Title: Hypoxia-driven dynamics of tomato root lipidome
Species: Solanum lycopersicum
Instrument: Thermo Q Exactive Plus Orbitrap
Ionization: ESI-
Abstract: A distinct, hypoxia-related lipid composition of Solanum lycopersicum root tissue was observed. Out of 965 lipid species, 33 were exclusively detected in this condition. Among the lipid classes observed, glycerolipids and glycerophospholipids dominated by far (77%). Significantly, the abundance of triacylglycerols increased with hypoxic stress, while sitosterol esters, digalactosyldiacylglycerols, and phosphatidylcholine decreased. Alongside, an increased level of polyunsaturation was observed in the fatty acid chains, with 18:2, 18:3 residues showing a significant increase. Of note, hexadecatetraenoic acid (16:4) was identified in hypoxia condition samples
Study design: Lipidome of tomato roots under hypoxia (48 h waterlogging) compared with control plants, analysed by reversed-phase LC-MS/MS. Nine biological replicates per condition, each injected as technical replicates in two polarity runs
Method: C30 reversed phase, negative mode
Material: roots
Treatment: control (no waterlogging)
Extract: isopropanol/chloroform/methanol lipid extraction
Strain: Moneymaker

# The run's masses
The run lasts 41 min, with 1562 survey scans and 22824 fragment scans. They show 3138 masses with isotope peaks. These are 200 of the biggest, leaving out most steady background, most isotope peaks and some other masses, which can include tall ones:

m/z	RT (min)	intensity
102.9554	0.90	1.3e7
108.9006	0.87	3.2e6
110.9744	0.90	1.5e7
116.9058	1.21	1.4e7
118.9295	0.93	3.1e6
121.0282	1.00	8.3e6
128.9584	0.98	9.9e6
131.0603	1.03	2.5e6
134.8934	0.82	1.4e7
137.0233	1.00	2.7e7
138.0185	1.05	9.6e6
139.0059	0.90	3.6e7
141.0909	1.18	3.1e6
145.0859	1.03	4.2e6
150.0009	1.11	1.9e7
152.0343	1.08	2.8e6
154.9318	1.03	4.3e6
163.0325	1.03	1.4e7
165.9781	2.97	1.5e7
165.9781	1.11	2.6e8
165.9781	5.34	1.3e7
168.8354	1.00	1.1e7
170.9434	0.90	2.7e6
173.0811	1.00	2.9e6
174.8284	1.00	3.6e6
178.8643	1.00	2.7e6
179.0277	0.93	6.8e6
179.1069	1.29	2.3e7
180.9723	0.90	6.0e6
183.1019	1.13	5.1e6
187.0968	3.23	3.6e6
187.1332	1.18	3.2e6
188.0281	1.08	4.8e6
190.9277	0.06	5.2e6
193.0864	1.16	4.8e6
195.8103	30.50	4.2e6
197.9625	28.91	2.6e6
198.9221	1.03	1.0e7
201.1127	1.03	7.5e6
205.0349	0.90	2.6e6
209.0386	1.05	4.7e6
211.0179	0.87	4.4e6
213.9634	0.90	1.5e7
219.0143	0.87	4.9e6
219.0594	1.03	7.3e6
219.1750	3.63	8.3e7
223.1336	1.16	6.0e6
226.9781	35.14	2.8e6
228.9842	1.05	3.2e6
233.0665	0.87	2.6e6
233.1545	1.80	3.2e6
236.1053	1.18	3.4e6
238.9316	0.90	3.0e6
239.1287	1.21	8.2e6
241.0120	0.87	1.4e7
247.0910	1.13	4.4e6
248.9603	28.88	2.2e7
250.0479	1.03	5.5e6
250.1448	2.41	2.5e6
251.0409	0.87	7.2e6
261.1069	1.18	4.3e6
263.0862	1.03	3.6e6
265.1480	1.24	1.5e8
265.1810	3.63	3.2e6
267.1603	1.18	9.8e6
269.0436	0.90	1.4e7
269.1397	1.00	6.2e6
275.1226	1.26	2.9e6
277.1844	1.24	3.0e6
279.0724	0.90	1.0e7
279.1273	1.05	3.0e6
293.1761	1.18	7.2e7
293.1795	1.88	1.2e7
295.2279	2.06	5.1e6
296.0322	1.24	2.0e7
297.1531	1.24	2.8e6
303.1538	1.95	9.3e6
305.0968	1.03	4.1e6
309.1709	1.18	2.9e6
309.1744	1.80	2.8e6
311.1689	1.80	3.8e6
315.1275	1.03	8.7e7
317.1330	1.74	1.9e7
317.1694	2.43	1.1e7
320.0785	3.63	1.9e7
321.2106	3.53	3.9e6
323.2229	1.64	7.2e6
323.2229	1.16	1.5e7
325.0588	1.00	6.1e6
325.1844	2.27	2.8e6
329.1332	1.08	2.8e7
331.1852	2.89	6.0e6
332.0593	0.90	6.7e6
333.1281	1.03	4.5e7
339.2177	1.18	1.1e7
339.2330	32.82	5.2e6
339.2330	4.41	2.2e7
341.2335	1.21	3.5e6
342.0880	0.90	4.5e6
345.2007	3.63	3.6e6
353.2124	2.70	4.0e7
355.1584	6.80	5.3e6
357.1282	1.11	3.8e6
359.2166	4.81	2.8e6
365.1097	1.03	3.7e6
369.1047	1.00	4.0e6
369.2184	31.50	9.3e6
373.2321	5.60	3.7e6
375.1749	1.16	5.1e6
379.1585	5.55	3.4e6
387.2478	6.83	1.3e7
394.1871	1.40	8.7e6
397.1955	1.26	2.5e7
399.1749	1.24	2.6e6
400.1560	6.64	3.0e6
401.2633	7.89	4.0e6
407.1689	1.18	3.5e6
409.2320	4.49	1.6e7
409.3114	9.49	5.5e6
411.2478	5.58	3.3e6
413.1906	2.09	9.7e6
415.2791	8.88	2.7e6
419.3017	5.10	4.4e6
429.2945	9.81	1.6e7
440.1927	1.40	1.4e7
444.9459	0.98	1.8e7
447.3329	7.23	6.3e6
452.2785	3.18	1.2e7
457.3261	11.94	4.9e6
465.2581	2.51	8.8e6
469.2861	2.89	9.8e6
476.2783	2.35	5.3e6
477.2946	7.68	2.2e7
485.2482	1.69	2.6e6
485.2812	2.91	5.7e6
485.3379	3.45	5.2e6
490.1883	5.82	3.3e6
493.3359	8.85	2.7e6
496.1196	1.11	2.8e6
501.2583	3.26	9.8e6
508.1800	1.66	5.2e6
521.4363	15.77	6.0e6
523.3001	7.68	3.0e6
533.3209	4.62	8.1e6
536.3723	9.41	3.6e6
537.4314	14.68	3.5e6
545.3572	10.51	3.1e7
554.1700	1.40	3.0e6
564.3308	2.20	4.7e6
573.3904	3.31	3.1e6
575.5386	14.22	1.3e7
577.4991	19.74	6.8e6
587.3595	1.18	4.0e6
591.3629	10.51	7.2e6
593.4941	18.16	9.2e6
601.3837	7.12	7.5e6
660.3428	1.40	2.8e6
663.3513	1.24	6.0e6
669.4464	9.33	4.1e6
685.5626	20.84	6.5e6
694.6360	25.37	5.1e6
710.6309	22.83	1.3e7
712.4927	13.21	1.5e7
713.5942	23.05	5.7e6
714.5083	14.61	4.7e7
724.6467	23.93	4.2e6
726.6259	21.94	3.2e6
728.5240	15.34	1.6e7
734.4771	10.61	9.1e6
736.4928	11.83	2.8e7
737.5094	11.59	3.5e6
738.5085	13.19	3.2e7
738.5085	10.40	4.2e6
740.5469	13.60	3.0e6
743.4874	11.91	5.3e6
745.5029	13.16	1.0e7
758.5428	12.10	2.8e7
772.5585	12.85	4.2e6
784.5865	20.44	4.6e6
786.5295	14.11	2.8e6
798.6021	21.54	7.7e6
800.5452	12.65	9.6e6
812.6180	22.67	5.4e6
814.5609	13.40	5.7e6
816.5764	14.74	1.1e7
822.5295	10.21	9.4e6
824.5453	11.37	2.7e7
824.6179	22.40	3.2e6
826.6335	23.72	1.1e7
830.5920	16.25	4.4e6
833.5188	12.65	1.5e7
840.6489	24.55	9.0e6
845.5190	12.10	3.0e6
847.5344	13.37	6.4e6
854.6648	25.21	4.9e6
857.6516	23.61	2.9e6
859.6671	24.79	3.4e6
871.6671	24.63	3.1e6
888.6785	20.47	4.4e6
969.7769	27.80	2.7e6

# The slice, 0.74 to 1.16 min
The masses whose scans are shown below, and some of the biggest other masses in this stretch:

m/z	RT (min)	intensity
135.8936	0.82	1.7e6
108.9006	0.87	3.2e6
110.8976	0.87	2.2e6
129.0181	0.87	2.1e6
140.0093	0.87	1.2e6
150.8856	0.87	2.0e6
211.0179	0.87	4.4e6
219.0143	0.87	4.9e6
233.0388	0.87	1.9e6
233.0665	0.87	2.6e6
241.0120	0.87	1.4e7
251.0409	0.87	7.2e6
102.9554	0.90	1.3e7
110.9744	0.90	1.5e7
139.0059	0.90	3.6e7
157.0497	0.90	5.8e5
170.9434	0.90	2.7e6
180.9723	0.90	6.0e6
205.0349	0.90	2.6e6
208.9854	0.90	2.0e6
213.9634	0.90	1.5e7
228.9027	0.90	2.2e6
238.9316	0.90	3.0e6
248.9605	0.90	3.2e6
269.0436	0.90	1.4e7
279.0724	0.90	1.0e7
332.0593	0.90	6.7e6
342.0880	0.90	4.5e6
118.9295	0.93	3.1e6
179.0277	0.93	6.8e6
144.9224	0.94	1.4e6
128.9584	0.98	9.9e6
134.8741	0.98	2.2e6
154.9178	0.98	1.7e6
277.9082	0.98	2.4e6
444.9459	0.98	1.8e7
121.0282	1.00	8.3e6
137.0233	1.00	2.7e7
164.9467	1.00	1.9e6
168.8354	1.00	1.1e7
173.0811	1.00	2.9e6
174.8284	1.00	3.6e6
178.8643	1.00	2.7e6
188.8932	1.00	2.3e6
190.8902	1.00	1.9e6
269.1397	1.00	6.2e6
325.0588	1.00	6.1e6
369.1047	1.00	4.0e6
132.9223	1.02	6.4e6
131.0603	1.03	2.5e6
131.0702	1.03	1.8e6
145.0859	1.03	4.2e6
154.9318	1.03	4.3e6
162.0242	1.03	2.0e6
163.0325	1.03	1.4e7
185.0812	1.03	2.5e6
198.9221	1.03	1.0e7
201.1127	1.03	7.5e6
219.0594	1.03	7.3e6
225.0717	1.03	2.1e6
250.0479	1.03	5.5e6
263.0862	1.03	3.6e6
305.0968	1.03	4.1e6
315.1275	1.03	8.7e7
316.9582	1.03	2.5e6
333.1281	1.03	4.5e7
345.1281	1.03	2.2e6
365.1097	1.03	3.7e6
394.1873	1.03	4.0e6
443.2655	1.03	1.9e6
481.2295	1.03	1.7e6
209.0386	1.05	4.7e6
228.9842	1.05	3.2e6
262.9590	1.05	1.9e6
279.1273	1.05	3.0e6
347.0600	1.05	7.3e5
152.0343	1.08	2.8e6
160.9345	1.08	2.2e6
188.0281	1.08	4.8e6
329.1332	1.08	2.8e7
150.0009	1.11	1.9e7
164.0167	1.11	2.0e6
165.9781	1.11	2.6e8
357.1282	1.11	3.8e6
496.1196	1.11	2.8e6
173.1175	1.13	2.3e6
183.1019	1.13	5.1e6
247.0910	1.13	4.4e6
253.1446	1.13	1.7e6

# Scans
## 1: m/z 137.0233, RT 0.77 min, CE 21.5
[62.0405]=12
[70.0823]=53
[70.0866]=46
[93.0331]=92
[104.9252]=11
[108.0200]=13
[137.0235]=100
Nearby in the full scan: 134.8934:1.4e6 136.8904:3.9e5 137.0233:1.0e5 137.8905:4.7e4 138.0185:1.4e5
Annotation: Precursor loses CO2 to 93.0331. The spectrum may be mixed.

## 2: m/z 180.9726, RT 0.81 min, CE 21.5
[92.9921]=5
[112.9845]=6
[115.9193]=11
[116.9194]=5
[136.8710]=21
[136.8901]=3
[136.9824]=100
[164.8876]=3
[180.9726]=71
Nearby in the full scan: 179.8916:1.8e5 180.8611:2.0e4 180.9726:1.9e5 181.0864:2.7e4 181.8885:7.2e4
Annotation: Likely inorganic or metal-containing ion.

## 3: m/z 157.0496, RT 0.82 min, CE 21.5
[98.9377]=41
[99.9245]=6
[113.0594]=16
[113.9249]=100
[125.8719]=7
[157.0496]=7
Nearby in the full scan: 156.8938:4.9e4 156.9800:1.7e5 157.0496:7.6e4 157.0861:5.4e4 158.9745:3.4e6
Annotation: Likely inorganic or metal-containing ion. The spectrum may be mixed.

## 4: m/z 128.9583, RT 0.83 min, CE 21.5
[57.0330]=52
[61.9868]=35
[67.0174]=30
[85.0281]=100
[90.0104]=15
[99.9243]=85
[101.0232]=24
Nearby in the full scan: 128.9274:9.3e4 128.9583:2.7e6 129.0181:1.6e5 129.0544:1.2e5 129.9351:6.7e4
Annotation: Likely inorganic or metal-containing ion. A better scan would help confirm this.

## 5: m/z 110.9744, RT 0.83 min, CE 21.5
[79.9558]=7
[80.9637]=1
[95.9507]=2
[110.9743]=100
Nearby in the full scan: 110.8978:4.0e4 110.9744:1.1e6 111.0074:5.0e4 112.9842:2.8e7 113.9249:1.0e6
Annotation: Likely inorganic or metal-containing ion.

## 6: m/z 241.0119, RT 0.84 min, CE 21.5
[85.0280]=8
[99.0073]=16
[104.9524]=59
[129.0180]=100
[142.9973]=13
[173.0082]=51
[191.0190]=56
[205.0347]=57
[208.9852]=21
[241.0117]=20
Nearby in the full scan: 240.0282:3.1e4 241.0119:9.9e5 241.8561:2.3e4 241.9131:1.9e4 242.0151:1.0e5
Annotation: Precursor loses CH4O to 208.9852, HCl to 205.0347.

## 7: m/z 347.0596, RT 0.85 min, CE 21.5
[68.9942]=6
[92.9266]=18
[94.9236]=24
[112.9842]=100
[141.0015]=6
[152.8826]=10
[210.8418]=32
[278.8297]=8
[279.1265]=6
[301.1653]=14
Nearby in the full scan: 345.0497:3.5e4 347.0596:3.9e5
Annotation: Likely inorganic or metal-containing ion.

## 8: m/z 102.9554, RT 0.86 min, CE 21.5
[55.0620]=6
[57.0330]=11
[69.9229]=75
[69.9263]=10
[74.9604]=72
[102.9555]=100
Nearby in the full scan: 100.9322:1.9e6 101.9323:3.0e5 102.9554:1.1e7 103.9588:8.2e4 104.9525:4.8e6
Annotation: Likely inorganic or metal-containing ion.

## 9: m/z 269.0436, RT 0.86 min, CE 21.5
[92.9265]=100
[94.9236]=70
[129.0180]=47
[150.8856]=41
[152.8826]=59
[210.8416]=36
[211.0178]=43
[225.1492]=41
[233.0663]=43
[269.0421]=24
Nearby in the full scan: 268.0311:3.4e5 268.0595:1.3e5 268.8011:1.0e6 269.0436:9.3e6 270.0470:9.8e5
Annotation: Best ion formula, uncertain: C9H14ClO7-. Another ion of the same compound would help confirm this. Some main peaks are unassigned, so the spectrum may be mixed.

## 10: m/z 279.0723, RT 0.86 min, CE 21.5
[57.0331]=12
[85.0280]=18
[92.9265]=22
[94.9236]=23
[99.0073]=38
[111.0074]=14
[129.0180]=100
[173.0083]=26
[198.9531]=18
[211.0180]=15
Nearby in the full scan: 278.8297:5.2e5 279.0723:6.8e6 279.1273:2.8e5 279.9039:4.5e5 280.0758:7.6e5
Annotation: Comes out with scan 9, and together they fit one molecule, C9H14O7, as [M+Cl]- there and [M+HCOO]- here. The ion is then C10H15O9-.

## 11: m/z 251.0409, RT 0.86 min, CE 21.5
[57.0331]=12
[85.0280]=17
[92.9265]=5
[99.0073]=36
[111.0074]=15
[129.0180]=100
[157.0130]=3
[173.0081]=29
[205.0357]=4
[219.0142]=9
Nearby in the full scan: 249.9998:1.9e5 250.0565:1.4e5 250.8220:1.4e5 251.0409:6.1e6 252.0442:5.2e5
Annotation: The ion is C8H11O9-.

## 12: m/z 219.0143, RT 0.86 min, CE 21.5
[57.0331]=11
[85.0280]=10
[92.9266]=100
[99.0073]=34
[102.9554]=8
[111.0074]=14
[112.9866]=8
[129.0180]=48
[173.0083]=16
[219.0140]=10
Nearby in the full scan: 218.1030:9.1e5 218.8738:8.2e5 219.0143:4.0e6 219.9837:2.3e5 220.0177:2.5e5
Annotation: Best ion formula, uncertain: C7H7O8-. Another ion of the same compound would help confirm this.

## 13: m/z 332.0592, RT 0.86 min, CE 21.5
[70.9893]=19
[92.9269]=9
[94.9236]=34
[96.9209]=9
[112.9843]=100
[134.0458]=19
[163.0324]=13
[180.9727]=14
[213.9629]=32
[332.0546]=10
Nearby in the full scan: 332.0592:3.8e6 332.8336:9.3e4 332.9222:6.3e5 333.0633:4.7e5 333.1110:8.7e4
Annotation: Likely inorganic or metal-containing ion.

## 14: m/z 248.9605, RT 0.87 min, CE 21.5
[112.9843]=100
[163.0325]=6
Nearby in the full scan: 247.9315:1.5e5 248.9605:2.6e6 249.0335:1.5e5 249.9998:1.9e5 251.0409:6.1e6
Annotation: Likely inorganic or metal-containing ion.

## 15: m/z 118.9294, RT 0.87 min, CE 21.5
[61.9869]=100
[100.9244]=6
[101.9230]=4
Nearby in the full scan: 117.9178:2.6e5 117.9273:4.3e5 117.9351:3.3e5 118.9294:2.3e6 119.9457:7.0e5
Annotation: Likely inorganic or metal-containing ion. A better scan would help confirm this.

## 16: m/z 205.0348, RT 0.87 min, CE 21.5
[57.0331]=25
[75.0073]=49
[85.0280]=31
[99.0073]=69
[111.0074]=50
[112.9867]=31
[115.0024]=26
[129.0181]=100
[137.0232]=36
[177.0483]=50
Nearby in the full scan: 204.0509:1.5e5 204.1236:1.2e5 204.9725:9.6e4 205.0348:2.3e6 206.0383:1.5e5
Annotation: Comes out with scan 11, and together they fit one molecule, C7H10O7, as [M+HCOO]- there and [M-H]- here. So this ion is probably C7H9O7-.

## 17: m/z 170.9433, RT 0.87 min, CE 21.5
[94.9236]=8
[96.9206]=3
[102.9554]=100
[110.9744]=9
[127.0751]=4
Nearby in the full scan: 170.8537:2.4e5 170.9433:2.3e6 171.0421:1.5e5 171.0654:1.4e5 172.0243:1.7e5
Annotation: Likely inorganic or metal-containing ion.

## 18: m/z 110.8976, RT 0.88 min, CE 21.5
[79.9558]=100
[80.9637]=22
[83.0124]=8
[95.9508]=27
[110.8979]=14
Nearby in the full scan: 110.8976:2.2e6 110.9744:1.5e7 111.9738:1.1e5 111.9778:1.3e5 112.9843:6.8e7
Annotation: Likely inorganic or metal-containing ion. The spectrum may be mixed.

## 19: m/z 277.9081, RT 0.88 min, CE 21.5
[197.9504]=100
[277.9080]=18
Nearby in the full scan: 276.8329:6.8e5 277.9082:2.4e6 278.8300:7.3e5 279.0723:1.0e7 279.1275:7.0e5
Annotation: Likely inorganic or metal-containing ion.

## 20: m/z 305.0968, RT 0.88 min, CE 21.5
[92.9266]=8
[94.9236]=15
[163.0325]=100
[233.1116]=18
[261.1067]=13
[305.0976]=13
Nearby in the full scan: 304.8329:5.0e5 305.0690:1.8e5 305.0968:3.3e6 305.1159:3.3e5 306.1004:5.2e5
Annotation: Best ion formula, uncertain: C15H17N2O3S-.
Structure candidates for C15H18N2O3S [M-H]-, most likely first: Cc1cc(C)c(C#N)c(SCC(=O)CC(=O)OC(C)C)n1: 13%; none of these: 87%
Peak formulas, by exact mass: 305.0976 = precursor; 261.1067 = C14H17N2OS- (CO2 lost); 233.1116 = C13H17N2S- (C2O3 lost); 163.0325 = C8H7N2S-

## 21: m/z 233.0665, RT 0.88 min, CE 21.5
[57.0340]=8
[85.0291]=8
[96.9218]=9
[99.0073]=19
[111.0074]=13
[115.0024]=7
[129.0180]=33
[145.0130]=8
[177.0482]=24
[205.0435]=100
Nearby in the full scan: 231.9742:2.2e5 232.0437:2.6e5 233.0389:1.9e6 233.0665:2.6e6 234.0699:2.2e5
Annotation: Comes out with scan 9, and the two masses fit one molecule, C9H14O7, as [M+Cl]- there and [M-H]- here. That would make the ion C9H13O7-.

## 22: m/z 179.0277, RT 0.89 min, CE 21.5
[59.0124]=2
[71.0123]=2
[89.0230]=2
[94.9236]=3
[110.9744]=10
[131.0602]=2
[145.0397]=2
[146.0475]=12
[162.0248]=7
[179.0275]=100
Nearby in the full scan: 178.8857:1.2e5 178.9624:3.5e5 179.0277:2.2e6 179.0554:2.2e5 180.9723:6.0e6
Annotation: Precursor loses H2S to 145.0397.

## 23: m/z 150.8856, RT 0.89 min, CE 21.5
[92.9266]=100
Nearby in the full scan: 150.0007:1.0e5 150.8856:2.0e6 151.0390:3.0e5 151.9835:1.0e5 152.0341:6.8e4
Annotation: Likely inorganic or metal-containing ion.

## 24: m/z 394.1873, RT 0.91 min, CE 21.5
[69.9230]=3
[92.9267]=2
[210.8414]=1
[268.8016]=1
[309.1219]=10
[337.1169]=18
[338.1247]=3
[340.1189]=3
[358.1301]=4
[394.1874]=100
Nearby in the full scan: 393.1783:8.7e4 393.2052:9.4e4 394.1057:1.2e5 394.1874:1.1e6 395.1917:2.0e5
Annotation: Precursor loses C4H8 to 338.1247. Tentative formulas, best first: C20H28NO7-, score 0.65. The first would be C20H29NO7 as [M-H]-.

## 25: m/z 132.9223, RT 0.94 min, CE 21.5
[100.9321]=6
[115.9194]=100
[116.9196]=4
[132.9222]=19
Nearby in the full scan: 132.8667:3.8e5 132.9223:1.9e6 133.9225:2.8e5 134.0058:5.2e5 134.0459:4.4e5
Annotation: Likely inorganic or metal-containing ion. A better scan would help confirm this.

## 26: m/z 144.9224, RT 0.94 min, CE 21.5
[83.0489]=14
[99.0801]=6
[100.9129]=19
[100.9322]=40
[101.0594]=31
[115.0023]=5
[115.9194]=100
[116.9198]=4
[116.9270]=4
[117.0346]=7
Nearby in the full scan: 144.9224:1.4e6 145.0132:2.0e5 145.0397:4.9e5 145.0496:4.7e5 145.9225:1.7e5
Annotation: Likely inorganic or metal-containing ion. The spectrum may be mixed.

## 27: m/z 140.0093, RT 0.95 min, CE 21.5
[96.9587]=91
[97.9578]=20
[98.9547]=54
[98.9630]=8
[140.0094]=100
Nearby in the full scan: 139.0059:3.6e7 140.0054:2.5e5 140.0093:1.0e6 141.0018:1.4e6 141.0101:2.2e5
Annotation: Likely inorganic or metal-containing ion.

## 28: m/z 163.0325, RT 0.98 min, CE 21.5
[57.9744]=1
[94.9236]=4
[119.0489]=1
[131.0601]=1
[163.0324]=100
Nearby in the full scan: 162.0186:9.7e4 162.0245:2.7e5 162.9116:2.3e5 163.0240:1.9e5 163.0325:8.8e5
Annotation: Likely inorganic or metal-containing ion.

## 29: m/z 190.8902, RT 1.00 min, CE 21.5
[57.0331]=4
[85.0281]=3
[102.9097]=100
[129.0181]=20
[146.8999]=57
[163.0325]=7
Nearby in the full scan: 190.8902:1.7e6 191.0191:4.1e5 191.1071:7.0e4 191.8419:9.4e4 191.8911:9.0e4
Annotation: Likely inorganic or metal-containing ion.

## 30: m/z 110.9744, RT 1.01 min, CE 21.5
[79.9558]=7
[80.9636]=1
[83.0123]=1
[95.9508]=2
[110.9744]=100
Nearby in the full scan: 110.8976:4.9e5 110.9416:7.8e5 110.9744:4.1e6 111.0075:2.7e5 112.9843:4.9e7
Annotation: Likely inorganic or metal-containing ion.

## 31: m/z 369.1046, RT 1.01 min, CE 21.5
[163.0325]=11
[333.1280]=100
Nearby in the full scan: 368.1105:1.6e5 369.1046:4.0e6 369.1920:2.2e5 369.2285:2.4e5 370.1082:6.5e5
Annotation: Precursor loses HCl to 333.1280. Tentative formulas, best first: C17H22ClN2O3S-, score 0.64. The first would be C17H23ClN2O3S as [M-H]-. If C17H22ClN2O3S-: fragments: 333.1280 C17H21N2O3S-, 163.0325 C10H8Cl-.

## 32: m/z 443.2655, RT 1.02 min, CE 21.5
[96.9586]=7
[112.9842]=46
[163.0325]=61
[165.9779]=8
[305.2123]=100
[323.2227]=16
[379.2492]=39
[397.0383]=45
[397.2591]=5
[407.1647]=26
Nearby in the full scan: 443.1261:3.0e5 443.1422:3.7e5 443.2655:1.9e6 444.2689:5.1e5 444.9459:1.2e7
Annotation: The ion is C23H39O8-. Some main peaks are unassigned, so the spectrum may be mixed.

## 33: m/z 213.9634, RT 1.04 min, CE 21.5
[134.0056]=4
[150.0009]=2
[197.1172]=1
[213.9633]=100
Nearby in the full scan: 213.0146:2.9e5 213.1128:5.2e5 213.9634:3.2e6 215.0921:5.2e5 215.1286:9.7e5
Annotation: The ion is C7H4NO3S2-. A better scan would help confirm this.

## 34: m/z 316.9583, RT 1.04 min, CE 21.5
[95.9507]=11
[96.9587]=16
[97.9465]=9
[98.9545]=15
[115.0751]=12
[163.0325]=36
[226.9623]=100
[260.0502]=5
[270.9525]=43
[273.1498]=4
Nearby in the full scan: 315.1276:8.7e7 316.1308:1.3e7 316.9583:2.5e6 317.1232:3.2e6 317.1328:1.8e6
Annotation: Likely inorganic or metal-containing ion. The spectrum may be mixed.

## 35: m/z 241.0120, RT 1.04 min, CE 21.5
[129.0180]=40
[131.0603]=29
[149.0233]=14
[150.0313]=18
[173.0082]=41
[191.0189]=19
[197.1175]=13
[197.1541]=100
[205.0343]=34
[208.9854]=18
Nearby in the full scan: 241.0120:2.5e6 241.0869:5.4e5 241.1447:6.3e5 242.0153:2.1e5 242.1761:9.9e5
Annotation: Comes out with scan 11, and together they fit one molecule, C7H10O7, as [M+HCOO]- there and [M+Cl]- here. Without that clue: Precursor loses CH4O to 208.9854, HCl to 205.0343.

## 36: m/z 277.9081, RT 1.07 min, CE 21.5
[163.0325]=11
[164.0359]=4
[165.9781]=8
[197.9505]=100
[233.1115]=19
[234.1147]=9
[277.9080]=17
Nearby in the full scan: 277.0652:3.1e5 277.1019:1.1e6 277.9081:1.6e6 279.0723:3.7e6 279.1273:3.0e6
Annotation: Likely inorganic or metal-containing ion.

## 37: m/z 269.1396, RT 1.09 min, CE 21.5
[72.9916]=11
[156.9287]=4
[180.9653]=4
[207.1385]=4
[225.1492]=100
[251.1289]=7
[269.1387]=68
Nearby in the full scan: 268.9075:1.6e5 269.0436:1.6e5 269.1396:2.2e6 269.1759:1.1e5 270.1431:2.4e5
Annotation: The ion is C14H21O5-. A better scan would help confirm this.
Peak formulas, by exact mass: 269.1387 = precursor; 251.1289 = C14H19O4- (H2O lost); 225.1492 = C13H21O3- (CO2 lost)

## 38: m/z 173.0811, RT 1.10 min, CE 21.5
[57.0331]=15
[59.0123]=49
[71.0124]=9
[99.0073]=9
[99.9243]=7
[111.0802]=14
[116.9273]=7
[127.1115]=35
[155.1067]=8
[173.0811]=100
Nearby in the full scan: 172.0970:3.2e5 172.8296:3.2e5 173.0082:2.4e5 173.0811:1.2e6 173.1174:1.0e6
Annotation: Not annotated. The spectrum may be mixed.

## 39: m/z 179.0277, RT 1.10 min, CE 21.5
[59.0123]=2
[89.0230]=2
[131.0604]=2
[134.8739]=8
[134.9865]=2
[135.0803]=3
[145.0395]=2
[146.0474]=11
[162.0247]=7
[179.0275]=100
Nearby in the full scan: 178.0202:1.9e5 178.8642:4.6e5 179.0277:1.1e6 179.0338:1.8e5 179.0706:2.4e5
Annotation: Precursor loses H2S to 145.0395.

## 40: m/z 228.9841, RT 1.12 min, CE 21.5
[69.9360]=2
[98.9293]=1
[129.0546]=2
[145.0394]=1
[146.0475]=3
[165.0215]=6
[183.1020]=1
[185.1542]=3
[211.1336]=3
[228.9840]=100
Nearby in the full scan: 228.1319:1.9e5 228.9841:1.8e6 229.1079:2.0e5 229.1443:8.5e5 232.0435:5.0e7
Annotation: Likely inorganic or metal-containing ion. A better scan would help confirm this.

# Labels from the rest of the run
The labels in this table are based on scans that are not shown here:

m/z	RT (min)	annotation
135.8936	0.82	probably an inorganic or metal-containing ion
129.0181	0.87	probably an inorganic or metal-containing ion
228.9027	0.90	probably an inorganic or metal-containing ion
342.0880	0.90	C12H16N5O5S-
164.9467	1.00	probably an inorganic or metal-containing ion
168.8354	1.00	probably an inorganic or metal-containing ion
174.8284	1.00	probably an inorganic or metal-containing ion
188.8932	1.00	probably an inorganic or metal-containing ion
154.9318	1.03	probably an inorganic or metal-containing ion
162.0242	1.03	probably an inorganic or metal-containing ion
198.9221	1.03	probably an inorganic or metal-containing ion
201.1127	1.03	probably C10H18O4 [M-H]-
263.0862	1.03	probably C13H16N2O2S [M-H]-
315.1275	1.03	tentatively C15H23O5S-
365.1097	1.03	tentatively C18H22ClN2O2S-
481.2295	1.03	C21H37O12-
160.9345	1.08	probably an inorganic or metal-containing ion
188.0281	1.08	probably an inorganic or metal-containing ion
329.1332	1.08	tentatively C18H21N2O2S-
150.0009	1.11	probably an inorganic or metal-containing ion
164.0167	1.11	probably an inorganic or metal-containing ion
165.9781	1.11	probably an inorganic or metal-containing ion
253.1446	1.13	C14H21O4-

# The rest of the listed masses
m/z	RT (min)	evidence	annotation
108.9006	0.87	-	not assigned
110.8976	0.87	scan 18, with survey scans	probably an isotope peak of 108.9006
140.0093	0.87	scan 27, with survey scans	probably an isotope peak of 139.0059
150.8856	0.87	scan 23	probably an inorganic or metal-containing ion
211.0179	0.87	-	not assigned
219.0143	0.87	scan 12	tentatively C7H7O8-
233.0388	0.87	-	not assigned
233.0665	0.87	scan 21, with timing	probably [M-H]- of the molecule that gives 269.0436 (tentatively C9H14O7)
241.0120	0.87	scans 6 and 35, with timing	probably [M+Cl]- of the molecule that gives 251.0409 (C7H10O7)
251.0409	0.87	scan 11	probably C8H11O9-, which with 205.0349 and 241.0120 fits [M+HCOO]- of C7H10O7
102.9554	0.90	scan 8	probably an inorganic or metal-containing ion
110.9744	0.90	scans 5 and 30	probably an inorganic or metal-containing ion
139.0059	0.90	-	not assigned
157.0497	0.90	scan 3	probably an inorganic or metal-containing ion
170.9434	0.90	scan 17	probably an inorganic or metal-containing ion
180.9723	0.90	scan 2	probably an inorganic or metal-containing ion
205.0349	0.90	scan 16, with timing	probably [M-H]- of the molecule that gives 251.0409 (C7H10O7)
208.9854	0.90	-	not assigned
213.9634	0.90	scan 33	probably C7H4NO3S2-
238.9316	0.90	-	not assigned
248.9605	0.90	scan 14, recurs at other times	probably an inorganic or metal-containing ion (perhaps background, or a peak's tail)
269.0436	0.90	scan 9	tentatively C9H14ClO7- (the spectrum may be mixed), which with 233.0665 and 279.0724 fits [M+Cl]- of C9H14O7
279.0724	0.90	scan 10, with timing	probably [M+HCOO]- of the molecule that gives 269.0436 (tentatively C9H14O7)
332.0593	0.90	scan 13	probably an inorganic or metal-containing ion
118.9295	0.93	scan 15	probably an inorganic or metal-containing ion
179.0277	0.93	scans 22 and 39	not assigned
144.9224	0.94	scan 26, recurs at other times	probably an inorganic or metal-containing ion (perhaps background, or a peak's tail)
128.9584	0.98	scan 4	probably an inorganic or metal-containing ion
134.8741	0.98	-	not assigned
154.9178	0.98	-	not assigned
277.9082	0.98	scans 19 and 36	probably an inorganic or metal-containing ion
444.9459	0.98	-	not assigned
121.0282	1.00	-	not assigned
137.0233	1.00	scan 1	not assigned
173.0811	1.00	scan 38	not assigned
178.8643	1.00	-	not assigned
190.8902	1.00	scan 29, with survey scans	probably an isotope peak of 188.8932
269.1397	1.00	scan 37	probably C14H21O5-
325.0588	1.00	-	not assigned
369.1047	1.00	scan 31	not assigned
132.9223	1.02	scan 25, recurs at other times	probably an inorganic or metal-containing ion (perhaps background, or a peak's tail)
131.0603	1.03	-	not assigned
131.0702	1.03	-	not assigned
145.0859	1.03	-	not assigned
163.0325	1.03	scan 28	probably an inorganic or metal-containing ion
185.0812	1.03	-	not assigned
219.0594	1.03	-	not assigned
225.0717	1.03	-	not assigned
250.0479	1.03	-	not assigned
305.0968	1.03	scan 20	tentatively C15H17N2O3S-
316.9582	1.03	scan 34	probably an inorganic or metal-containing ion
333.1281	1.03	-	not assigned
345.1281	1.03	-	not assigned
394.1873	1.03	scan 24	not assigned
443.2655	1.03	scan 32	probably C23H39O8- (the spectrum may be mixed)
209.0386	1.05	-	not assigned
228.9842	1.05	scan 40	probably an inorganic or metal-containing ion
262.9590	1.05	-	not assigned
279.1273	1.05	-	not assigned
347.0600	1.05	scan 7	probably an inorganic or metal-containing ion
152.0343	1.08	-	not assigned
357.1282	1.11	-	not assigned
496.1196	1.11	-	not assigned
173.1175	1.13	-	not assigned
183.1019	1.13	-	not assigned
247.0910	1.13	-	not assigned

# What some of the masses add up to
- At 0.87 min, 3 masses probably come from one molecule, C7H10O7: 251.0409 [M+HCOO]-, 205.0349 [M-H]- and 241.0120 [M+Cl]-.
- At 0.90 min, 3 masses probably come from one molecule, C9H14O7: 269.0436 [M+Cl]-, 233.0665 [M-H]- and 279.0724 [M+HCOO]-.